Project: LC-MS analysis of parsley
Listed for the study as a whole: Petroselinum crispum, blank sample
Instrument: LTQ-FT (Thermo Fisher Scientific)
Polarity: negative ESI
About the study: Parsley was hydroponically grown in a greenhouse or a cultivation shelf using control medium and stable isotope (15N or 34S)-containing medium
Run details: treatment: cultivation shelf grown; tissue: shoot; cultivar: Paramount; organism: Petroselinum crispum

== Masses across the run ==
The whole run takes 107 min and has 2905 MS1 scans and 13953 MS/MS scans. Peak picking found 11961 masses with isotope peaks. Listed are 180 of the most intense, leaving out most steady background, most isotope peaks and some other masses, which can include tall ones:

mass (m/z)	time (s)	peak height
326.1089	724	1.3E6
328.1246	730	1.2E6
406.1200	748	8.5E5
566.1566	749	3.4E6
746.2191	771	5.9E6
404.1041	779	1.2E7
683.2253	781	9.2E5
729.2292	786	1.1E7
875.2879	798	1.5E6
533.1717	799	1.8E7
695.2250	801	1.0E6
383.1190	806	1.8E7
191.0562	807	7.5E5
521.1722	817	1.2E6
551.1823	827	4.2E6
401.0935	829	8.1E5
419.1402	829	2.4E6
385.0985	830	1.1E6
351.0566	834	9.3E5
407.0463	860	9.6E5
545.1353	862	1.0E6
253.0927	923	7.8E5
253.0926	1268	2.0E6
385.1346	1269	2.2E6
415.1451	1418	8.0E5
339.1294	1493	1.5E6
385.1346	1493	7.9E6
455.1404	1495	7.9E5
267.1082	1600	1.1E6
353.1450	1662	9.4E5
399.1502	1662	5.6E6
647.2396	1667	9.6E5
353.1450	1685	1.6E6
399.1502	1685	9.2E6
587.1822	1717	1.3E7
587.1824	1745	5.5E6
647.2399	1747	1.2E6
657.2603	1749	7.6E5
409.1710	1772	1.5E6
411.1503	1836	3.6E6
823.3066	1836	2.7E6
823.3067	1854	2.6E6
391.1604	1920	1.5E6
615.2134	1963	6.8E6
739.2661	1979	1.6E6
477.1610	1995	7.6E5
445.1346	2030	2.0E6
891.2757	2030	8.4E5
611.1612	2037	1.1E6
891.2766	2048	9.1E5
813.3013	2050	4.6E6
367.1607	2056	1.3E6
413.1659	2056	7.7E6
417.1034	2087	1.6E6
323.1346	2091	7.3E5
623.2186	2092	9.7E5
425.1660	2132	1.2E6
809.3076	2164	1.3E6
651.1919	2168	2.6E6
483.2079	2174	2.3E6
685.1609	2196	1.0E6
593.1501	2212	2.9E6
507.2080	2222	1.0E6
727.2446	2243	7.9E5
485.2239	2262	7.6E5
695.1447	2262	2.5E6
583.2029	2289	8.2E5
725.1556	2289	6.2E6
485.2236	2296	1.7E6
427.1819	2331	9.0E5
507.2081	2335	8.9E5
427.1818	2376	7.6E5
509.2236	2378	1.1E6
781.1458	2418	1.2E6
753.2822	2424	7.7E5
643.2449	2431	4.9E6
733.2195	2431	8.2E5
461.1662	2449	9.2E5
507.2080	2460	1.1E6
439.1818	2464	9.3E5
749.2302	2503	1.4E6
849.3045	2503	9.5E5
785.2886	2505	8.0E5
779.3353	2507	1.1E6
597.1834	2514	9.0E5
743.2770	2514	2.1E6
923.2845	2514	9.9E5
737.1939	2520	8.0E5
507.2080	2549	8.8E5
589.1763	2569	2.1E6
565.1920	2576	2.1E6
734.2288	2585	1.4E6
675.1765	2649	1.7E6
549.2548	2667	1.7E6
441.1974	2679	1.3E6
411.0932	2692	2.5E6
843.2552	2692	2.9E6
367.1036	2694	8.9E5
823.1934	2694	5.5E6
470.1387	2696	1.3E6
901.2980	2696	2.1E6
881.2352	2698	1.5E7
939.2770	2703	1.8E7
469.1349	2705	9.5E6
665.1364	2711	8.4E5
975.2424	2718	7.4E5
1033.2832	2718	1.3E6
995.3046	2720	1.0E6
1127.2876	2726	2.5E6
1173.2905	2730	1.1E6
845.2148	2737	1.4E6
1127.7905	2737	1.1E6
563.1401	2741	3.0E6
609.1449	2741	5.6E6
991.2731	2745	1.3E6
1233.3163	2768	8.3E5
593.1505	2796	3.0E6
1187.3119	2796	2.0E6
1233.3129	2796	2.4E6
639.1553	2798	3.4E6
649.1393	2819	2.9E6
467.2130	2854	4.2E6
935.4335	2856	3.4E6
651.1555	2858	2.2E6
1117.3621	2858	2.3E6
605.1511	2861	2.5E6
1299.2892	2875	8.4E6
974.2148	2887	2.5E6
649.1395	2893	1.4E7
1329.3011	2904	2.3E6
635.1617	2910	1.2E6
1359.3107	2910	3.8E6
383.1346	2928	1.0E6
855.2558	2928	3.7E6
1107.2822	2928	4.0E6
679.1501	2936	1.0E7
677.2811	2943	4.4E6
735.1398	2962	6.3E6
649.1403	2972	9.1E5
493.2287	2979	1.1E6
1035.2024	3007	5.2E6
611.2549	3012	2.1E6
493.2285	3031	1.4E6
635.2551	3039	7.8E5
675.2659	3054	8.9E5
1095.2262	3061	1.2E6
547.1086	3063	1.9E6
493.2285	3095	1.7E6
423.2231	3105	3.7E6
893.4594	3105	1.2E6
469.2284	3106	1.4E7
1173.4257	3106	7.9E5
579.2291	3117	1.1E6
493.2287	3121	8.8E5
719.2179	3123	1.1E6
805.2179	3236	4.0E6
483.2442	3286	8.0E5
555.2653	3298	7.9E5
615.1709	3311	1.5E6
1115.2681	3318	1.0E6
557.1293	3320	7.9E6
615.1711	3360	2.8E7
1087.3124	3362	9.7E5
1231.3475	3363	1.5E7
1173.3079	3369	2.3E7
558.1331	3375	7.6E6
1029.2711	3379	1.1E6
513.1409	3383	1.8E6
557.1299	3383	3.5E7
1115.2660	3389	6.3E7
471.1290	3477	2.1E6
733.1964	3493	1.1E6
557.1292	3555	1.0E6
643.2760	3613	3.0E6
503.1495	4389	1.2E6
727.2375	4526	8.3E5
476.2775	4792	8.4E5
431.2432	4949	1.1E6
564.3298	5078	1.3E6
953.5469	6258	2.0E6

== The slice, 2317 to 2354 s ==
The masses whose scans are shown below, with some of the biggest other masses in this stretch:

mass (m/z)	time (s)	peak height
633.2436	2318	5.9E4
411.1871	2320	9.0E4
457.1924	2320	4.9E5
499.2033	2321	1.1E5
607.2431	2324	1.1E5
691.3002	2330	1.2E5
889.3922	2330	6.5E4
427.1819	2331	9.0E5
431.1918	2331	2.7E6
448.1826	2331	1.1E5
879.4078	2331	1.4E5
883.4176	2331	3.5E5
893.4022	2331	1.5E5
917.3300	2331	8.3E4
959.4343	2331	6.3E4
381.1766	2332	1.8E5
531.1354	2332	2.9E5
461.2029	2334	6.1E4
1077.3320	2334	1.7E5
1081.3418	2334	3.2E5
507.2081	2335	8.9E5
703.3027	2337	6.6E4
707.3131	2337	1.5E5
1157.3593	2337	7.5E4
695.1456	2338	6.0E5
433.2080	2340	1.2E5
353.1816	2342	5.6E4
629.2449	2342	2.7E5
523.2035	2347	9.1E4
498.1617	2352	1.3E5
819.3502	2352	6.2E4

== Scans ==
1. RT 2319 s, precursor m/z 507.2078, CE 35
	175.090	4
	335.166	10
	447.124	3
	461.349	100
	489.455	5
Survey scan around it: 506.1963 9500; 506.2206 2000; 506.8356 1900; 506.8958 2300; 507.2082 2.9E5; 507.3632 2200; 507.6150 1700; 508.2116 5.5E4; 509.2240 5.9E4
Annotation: Tentative composition C22H35O13-. A better scan would help confirm this. Much of the strong signal is not assigned to this ion.

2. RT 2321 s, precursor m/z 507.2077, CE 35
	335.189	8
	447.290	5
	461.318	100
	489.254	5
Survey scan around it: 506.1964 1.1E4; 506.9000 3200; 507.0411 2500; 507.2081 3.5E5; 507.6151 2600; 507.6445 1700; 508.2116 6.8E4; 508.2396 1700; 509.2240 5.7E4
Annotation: Tentative composition C22H35O13-. A better scan would help confirm this. Much of the strong signal is not assigned to this ion.

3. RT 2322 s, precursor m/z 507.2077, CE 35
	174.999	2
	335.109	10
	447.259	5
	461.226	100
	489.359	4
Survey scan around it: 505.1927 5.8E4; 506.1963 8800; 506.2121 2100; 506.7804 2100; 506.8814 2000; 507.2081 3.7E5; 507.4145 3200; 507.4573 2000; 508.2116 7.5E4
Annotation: Tentative composition C22H35O13-. A better scan would help confirm this. Much of the strong signal is not assigned to this ion.

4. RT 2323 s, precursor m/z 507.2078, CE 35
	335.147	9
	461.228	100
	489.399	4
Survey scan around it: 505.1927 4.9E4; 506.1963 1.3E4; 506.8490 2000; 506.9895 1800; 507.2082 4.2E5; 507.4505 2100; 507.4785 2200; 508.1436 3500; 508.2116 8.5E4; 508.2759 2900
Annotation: Tentative composition C22H35O13-. A better scan would help confirm this. Much of the strong signal is not assigned to this ion.

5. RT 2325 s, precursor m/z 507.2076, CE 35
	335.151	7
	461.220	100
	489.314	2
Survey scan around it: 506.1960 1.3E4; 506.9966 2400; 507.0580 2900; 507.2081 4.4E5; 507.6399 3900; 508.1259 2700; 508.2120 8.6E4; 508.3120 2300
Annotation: Tentative composition C22H35O13-. A better scan would help confirm this. Much of the strong signal is not assigned to this ion.

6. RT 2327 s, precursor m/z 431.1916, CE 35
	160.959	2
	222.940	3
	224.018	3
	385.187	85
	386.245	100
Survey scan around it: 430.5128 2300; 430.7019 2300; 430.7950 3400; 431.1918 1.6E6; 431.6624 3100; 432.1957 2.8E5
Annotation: Tentative composition C20H31O10-. Much of the strong signal is not assigned to this ion.

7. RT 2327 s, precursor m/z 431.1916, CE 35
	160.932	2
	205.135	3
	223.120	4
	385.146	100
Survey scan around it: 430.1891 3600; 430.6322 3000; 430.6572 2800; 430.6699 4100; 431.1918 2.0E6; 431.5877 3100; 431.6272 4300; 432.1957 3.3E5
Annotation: Tentative composition C20H31O10-. A better scan would help confirm this. Much of the strong signal is not assigned to this ion.

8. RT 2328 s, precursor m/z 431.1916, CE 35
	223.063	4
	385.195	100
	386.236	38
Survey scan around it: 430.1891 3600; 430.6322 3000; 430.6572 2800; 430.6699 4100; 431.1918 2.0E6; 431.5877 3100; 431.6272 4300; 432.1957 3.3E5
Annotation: The ion is C20H31O10-. A better scan would help confirm this. Much of the strong signal is not assigned to this ion.

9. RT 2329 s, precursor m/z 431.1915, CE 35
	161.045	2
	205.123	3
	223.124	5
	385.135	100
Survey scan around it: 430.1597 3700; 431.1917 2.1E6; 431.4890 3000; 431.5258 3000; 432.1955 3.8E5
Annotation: The ion is C20H31O10-. A better scan would help confirm this. Much of the strong signal is not assigned to this ion.

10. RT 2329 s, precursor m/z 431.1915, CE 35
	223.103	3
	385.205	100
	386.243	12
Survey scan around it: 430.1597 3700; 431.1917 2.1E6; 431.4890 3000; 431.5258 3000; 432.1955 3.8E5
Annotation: The ion is C20H31O10-. A better scan would help confirm this. Much of the strong signal is not assigned to this ion.

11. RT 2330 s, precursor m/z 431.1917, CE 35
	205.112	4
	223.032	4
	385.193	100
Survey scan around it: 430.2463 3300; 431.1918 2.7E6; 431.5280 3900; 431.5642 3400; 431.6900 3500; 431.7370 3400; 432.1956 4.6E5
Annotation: Tentative composition C20H31O10-. A better scan would help confirm this. Much of the strong signal is not assigned to this ion.

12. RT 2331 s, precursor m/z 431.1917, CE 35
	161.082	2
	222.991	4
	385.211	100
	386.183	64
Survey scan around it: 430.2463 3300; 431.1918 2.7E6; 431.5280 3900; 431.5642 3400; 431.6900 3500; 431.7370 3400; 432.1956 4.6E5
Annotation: The ion is C20H31O10-. A better scan would help confirm this. Much of the strong signal is not assigned to this ion.

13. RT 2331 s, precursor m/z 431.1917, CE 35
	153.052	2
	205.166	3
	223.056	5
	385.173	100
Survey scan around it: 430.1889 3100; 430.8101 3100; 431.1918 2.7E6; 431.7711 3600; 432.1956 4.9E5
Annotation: The ion is C20H31O10-. A better scan would help confirm this. Much of the strong signal is not assigned to this ion.

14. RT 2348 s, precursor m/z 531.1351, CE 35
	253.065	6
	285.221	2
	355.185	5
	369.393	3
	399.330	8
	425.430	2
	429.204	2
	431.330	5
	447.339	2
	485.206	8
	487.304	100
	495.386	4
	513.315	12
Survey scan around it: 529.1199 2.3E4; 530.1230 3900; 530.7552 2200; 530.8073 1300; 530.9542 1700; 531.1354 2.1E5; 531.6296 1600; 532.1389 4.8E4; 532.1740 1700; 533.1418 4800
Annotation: Tentative composition C22H27O15-. A better scan would help confirm this. Much of the strong signal is not assigned to this ion.

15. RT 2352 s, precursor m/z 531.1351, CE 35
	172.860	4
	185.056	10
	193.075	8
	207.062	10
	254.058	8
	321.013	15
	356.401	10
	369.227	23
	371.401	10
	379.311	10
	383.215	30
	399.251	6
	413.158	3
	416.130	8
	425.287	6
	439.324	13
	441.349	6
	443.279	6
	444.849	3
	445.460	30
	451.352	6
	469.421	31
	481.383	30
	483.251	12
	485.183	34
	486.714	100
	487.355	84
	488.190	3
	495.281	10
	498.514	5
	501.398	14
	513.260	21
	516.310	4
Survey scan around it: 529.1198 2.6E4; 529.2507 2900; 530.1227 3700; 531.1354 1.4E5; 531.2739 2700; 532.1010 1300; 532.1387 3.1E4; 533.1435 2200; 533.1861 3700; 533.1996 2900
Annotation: Tentative composition C22H27O15-. Much of the strong signal is not assigned to this ion.

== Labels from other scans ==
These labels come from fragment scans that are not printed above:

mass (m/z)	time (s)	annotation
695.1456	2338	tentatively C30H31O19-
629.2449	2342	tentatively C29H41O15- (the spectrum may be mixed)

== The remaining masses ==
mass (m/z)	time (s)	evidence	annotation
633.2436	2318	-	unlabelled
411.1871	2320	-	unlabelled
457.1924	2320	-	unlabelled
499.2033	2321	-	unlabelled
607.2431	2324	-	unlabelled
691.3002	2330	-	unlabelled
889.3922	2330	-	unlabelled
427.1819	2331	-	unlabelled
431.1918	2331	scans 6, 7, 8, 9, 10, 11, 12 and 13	tentatively C20H31O10- (the spectrum may be mixed)
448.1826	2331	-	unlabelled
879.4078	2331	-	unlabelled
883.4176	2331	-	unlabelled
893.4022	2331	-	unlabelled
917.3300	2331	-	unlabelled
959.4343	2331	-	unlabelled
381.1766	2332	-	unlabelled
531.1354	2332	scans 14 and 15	tentatively C22H27O15- (the spectrum may be mixed)
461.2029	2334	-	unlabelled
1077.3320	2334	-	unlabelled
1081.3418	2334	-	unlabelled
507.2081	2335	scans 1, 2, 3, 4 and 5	tentatively C22H35O13- (the spectrum may be mixed)
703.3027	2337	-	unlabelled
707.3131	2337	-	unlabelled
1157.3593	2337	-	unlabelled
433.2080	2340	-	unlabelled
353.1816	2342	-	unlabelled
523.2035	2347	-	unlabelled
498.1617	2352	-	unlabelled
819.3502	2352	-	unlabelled